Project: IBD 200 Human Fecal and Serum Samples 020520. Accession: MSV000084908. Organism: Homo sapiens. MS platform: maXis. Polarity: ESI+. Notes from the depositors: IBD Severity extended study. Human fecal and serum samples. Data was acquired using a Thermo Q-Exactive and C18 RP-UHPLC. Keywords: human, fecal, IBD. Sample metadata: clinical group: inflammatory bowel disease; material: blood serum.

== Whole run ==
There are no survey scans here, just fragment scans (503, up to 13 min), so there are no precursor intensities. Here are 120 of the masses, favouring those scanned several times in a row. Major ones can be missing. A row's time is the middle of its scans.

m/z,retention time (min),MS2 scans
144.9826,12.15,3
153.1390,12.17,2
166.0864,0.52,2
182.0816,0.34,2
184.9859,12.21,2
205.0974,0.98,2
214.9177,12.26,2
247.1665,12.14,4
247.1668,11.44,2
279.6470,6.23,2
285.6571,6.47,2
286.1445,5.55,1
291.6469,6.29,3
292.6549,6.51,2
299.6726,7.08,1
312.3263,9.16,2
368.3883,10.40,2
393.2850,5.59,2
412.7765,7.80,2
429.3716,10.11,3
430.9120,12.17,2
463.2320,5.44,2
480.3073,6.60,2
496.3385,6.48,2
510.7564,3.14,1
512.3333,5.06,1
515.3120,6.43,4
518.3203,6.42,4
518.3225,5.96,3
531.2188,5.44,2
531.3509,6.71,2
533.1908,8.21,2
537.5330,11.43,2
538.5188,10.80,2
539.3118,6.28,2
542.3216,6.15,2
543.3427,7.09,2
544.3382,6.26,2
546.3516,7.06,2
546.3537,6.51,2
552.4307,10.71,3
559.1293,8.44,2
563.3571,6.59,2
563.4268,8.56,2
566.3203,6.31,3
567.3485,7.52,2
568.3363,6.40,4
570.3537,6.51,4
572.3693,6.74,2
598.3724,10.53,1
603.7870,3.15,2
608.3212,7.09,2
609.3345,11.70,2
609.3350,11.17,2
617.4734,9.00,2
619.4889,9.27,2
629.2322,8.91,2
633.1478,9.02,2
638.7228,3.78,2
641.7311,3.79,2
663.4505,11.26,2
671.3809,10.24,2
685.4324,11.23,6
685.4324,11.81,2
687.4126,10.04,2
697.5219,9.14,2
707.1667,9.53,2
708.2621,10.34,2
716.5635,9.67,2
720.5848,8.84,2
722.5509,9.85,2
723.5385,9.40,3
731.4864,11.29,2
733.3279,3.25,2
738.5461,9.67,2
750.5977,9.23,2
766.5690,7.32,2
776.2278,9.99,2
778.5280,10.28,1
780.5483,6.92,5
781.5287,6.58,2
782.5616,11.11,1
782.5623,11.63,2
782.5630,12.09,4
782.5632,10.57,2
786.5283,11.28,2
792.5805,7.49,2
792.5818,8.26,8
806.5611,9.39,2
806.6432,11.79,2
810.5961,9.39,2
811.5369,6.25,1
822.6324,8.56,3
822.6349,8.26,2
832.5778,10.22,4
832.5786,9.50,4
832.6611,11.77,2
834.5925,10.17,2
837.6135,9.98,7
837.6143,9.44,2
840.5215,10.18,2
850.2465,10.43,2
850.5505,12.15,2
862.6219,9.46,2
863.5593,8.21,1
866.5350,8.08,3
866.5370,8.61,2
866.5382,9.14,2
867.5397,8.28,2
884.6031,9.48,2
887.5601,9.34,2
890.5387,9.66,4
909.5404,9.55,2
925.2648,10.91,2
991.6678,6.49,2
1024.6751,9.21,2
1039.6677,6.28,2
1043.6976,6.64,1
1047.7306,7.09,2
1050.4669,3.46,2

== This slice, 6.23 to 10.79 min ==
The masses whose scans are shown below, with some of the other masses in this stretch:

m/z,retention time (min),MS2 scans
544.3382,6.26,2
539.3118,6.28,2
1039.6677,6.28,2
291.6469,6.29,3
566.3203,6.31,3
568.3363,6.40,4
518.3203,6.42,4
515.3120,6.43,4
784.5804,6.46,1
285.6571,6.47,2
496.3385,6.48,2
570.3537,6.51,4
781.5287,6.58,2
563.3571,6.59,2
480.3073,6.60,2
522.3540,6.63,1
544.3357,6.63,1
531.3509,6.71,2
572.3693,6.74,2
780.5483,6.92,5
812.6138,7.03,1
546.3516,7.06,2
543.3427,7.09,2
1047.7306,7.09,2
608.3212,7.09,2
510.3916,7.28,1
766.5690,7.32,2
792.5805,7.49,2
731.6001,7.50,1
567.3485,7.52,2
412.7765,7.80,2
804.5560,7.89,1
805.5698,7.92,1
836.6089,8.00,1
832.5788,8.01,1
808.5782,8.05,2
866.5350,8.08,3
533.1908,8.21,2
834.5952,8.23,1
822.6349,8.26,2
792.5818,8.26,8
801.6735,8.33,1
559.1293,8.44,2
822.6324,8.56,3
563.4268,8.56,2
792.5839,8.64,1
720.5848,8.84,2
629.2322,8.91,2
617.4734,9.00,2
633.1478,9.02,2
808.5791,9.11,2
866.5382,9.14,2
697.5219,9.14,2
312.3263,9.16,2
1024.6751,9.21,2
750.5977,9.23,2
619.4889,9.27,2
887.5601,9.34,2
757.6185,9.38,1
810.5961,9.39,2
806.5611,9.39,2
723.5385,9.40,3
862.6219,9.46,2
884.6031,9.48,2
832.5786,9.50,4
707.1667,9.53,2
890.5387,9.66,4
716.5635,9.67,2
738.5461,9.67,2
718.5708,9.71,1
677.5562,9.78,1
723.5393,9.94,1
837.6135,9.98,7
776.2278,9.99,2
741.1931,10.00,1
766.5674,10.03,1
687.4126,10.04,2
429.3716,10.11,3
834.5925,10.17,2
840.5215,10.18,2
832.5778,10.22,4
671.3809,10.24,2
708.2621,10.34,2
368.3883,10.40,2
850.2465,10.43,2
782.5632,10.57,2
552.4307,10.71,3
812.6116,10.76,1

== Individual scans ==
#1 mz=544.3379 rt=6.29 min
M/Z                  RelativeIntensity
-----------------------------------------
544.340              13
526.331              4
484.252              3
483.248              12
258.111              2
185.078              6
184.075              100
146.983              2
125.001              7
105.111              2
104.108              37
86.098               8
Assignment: Likely the lipid LPC 20:4 (C28H50NO7P, [M+H]+). (p = 0.88).
Peak assignments: 544.340: C28H51NO7P+ precursor; 125.001: C2H6O4P+; 104.108: C5H14NO+; 86.098: C5H12N+

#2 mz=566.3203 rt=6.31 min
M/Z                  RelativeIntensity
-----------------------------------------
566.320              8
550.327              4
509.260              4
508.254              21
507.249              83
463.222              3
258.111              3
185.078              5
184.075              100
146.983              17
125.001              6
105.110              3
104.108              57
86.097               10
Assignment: Elutes with scan 1, and the two masses fit one molecule, C28H50NO7P, as [M+H]+ there and [M+Na]+ here. That would make the ion C28H50NNaO7P+.
Peak assignments: 566.320: C28H50NNaO7P+ precursor; 146.983: C2H5NaO4P+; 104.108: C5H14NO+; 86.097: C5H12N+

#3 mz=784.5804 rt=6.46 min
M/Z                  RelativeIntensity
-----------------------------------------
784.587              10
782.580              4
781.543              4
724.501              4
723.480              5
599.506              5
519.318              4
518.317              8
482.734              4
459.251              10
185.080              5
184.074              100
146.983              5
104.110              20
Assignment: Likely the lipid PC 36:3 (C44H82NO8P, [M+H]+). (p = 0.80).
Peak assignments: 599.506: C39H67O4+

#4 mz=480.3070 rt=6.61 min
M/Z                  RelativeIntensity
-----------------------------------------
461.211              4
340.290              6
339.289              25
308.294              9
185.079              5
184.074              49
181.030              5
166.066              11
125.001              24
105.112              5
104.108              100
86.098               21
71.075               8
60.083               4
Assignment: Ion formula C23H47NO7P+; adduct and structure open. (p = 1.00). Likely class: Glycerophospholipids.
Peak assignments: 166.066: C12H8N+; 125.001: C2H6O4P+; 104.108: C5H14NO+; 86.098: C5H12N+

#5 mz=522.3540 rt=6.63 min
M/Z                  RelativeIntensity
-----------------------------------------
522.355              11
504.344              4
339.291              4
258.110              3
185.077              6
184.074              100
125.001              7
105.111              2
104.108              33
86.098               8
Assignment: lysophosphatidylcholine; LPC 18:1; C26H52NO7P; [M+H]+.
Peak assignments: 522.355: C26H53NO7P+ precursor; 125.001: C2H6O4P+; 104.108: C5H14NO+; 86.098: C5H12N+

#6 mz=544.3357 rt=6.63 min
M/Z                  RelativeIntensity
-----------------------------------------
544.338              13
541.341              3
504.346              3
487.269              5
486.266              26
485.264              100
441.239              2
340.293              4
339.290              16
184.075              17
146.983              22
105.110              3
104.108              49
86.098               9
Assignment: Appears at about the same time as scan 5, and the two masses fit one molecule, C26H52NO7P, as [M+H]+ there and [M+Na]+ here. That would make the ion C26H52NNaO7P+.

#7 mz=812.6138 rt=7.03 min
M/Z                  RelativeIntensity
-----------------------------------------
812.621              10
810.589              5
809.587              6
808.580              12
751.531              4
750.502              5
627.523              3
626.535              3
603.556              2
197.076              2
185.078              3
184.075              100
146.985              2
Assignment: Likely formula C46H86NO8P ([M+H]+, ion C46H87NO8P+). (p = 0.95) Likely class: Glycerophospholipids.

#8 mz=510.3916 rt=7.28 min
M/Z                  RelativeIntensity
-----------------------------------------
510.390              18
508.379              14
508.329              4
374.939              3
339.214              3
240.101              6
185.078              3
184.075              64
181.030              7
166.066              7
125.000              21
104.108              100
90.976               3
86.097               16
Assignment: [M+H]+ of LPC O-18:0, C26H56NO6P; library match, given at the level the spectrum supports. Class: ether lysophosphatidylcholine.
Peak assignments: 510.390: C26H57NO6P+ precursor; 125.000: C2H6O4P+; 104.108: C5H14NO+; 86.097: C5H12N+

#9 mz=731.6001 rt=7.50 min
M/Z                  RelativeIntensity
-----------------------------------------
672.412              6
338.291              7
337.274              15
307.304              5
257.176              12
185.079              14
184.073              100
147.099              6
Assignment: [M+H]+ of SM 36:1;O2, C41H83N2O6P (rule-based lipid annotation).
Peak assignments: 307.304: C21H39O+

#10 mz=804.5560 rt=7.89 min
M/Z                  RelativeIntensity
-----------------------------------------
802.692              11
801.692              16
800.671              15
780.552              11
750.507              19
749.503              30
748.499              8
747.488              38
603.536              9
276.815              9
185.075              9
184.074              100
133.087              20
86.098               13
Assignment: phosphatidylcholine; PC 38:7; C46H78NO8P; [M+H]+. Sum composition; the individual chains are not resolved.
Peak assignments: 750.507: C46H71O6P+•; 749.503: C42H72NO8P+•; 748.499: C42H71NO8P+ loss of C4H8; 747.488: C42H70NO8P+•; 86.098: C5H12N+

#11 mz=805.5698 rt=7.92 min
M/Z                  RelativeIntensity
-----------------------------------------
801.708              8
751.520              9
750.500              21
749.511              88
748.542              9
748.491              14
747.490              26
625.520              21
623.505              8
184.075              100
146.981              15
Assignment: Ion formula C42H82N2O10P+; adduct and structure open. (p = 0.94). Likely class: Glycerophospholipids.
Peak assignments: 749.511: C38H74N2O10P+ loss of C4H8; 146.981: C3HNO6+•

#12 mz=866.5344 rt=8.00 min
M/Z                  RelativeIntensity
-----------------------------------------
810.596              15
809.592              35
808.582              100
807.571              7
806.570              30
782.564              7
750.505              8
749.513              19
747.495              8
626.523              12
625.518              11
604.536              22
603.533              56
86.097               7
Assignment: By mass alone: 86.097 C5H12N+.

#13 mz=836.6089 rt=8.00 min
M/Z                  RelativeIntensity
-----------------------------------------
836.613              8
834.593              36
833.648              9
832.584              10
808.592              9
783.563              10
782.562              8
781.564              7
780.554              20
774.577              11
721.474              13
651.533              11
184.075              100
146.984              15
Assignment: Losses from the precursor: C4H8 to 780.554.

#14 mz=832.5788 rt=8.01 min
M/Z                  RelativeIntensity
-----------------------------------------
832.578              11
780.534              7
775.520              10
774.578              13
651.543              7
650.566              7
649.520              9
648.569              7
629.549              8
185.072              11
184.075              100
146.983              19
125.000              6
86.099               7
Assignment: Likely formula C48H82NO8P ([M+H]+, ion C48H83NO8P+). (p = 0.93). Likely class: Glycerophospholipids.
Peak assignments: 651.543: C43H71O4+; 649.520: C36H74O7P+; 125.000: C2H6O4P+

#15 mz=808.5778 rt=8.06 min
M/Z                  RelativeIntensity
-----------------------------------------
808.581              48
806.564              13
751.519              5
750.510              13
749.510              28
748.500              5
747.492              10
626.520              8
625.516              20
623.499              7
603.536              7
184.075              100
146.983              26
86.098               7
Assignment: Best ion formula, uncertain: C46H81NO8P+. What was isolated is the M+2 isotope of that ion. (p = 0.52)

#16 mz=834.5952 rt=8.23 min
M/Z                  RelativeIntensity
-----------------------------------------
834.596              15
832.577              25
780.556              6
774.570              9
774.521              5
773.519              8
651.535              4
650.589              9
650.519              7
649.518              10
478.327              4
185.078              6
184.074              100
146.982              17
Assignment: Ion formula C48H85NO8P+; adduct and structure open. (p = 0.96) Likely class: Glycerophospholipids.

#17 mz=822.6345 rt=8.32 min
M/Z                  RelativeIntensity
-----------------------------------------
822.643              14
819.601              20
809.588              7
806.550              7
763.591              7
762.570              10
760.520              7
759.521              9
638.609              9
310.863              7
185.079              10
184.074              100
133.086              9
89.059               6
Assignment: [M+H]+ of PC O-40:5, C48H88NO7P (rule-based lipid annotation).

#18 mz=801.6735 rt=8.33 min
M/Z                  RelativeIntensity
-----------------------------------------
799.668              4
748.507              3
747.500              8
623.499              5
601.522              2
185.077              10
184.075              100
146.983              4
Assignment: Likely the lipid SM 41:2;O2 (C46H91N2O6P, [M+H]+). What was isolated is the M+2 isotope of that ion. (p = 0.80)

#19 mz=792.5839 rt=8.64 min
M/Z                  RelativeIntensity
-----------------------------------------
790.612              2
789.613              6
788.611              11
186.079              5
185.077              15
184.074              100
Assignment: Level 3: PC O-38:6 | C46H82NO7P | [M+H]+.

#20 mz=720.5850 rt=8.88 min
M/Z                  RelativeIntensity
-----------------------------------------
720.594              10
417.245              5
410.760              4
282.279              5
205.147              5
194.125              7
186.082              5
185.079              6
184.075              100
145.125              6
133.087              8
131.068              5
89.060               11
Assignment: Level 3: PC O-32:0 | C40H82NO7P | [M+H]+.

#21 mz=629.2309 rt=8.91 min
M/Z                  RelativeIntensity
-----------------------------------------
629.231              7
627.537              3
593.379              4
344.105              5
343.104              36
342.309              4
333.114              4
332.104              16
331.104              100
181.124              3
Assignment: Candidate ion formulas, none certain: C29H38N2NaO12+, score 0.15.

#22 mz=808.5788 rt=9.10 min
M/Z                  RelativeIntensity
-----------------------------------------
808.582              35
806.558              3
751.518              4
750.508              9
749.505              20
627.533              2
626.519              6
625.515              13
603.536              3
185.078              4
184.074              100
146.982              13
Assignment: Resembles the [M+Na]+ spectrum of PC 36:1 (m/z 810.5983); the precursor differs by -H2. (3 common, 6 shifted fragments) Ion C44H84NNaO8P+, neutral C44H84NO8P. The scaffold is a hypothesis.
Peak assignments: 808.582: C44H84NNaO8P+ precursor; 603.536: C37H72NaO4+

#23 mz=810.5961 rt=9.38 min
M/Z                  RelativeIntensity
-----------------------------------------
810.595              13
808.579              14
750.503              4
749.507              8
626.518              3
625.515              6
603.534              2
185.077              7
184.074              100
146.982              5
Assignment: Likely formula C46H84NO8P ([M+H]+, ion C46H85NO8P+). (p = 0.94) Likely class: Glycerophospholipids.

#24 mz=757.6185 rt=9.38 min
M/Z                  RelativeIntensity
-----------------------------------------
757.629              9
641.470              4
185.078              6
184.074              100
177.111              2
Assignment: sphingomyelin; SM 38:2;O2; C43H85N2O6P; [M+H]+. Only the total of carbons and double bonds is known.

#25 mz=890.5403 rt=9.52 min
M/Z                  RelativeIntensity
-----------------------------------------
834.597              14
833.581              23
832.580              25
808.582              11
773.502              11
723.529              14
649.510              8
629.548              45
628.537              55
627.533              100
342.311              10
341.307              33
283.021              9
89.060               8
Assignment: No confident match or formula.

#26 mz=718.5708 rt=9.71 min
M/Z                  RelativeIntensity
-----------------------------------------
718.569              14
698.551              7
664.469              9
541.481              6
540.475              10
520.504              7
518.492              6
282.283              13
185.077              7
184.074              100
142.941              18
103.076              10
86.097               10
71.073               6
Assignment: [M+H]+ of PC O-32:1, C40H80NO7P. (p = 1.00).
Peak assignments: 541.481: C33H66O3P+; 282.283: C18H36NO+; 103.076: C5H11O2+; 86.097: C5H12N+

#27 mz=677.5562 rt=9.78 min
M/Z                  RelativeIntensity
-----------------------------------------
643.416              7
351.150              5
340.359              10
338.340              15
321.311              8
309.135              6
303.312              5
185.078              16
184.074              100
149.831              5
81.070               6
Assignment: SM 32:0;O2, C37H77N2O6P, [M+H]+; sphingomyelin by its class-specific fragments. Sum composition; the individual chains are not resolved.
Peak assignments: 340.359: C22H46NO+; 81.070: C6H9+

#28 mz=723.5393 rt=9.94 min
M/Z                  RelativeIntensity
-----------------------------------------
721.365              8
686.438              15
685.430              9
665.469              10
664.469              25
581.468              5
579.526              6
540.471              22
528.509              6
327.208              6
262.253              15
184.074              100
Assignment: Ion formula C39H77N2NaO6P+; adduct and structure open. (p = 0.97). Likely class: Sphingolipids.
Peak assignments: 262.253: C16H33NNa+

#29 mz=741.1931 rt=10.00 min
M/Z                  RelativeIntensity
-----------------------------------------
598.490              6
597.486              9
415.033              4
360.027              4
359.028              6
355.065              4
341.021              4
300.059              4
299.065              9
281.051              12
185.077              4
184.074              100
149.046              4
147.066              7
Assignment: Reads as siloxane background ion. A better scan would help confirm this. (p = 0.93)

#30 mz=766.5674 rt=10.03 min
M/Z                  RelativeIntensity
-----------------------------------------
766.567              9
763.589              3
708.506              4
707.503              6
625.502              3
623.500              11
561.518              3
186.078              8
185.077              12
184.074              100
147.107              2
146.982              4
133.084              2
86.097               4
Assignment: Ion formula C44H81NO7P+; adduct and structure open. (p = 0.99) Likely class: Glycerophospholipids.

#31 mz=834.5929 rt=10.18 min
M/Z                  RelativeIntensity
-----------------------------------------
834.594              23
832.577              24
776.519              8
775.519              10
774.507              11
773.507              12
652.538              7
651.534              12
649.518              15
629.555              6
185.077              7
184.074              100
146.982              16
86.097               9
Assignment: Ion formula C48H85NO8P+; adduct and structure open. (p = 0.96). Likely class: Glycerophospholipids.
Peak assignments: 652.538: C42H70NO4+; 629.555: C41H73O4+; 86.097: C5H12N+

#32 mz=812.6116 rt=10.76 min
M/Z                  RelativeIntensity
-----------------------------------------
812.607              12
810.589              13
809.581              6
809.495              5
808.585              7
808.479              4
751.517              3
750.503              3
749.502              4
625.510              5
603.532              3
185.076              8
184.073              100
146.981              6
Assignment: Best ion formula, uncertain: C46H87NO8P+.

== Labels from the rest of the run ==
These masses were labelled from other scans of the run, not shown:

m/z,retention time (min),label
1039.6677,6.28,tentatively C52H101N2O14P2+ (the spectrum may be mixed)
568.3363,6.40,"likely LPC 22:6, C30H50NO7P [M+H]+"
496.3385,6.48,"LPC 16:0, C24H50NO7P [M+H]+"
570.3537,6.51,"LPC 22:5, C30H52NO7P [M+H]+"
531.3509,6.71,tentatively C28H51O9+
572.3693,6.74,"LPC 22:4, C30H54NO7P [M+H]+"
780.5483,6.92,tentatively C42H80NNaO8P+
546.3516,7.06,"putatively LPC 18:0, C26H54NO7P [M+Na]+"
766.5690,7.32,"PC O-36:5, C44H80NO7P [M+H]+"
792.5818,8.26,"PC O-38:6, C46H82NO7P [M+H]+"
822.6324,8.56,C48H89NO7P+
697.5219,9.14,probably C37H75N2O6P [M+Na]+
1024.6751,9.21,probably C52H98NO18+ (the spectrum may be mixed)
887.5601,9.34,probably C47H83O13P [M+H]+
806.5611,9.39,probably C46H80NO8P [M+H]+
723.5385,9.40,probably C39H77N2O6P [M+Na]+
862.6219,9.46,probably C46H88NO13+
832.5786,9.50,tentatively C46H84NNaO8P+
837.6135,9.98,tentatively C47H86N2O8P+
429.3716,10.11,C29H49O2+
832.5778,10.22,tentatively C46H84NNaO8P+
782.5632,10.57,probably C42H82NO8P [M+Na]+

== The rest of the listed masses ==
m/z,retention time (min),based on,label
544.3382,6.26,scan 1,"likely LPC 20:4, C28H50NO7P [M+H]+"
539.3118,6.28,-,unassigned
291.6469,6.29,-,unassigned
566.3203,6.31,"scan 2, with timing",probably [M+Na]+ of the molecule that gives 544.3382 (likely LPC 20:4)
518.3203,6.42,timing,probably [M+Na]+ of the molecule that gives 496.3385 (LPC 16:0)
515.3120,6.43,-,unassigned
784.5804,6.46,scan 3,"likely PC 36:3, C44H82NO8P [M+H]+"
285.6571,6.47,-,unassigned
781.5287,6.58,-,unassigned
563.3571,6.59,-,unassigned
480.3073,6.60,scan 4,C23H47NO7P+
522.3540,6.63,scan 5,"LPC 18:1, C26H52NO7P [M+H]+"
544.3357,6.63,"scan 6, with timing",probably [M+Na]+ of the molecule that gives 522.3540 (LPC 18:1)
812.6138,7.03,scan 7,probably C46H86NO8P [M+H]+
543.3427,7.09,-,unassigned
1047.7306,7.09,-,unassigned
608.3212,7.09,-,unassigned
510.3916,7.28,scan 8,"putatively LPC O-18:0, C26H56NO6P [M+H]+"
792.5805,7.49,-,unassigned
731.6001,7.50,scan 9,"SM 36:1;O2, C41H83N2O6P [M+H]+"
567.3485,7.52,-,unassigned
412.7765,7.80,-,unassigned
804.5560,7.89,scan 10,"PC 38:7, C46H78NO8P [M+H]+"
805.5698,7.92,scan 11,C42H82N2O10P+
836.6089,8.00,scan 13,unassigned
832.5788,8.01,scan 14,probably C48H82NO8P [M+H]+
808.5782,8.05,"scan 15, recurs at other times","perhaps an isotope peak of C46H81NO8P+ (perhaps background, or a peak's tail)"
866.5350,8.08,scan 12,unassigned
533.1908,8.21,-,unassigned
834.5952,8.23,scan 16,C48H85NO8P+
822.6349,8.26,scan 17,"PC O-40:5, C48H88NO7P [M+H]+"
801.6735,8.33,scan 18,perhaps an isotope peak of C46H92N2O6P+
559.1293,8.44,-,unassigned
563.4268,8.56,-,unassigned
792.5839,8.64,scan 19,"PC O-38:6, C46H82NO7P [M+H]+"
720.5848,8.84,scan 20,"PC O-32:0, C40H82NO7P [M+H]+"
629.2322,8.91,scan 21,unassigned
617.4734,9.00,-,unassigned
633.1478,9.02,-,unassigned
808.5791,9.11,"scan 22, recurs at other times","probably C44H84NO8P [M+Na]+ (perhaps background, or a peak's tail)"
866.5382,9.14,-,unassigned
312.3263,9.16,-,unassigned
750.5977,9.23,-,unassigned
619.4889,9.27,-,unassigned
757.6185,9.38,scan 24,"SM 38:2;O2, C43H85N2O6P [M+H]+"
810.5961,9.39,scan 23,probably C46H84NO8P [M+H]+
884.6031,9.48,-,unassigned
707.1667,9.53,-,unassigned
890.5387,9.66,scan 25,unassigned
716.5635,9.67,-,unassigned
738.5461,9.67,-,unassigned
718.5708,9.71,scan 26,"PC O-32:1, C40H80NO7P [M+H]+"
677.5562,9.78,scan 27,"SM 32:0;O2, C37H77N2O6P [M+H]+"
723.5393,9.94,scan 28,C39H77N2NaO6P+
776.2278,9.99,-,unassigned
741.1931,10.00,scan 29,probably a siloxane background ion
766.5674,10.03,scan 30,C44H81NO7P+
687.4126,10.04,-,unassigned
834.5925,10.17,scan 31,C48H85NO8P+
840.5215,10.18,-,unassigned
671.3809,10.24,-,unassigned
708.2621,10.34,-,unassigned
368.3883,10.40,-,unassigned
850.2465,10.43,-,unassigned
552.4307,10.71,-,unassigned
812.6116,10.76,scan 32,tentatively C46H87NO8P+

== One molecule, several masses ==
- At 6.26 min, 2 masses probably come from one molecule, likely LPC 20:4 (C28H50NO7P): 544.3382 [M+H]+ and 566.3203 [M+Na]+.
- At 6.48 min, 2 masses probably come from one molecule, LPC 16:0 (C24H50NO7P): 496.3385 [M+H]+ and 518.3203 [M+Na]+.
- At 6.63 min, 2 masses probably come from one molecule, LPC 18:1 (C26H52NO7P): 522.3540 [M+H]+ and 544.3357 [M+Na]+.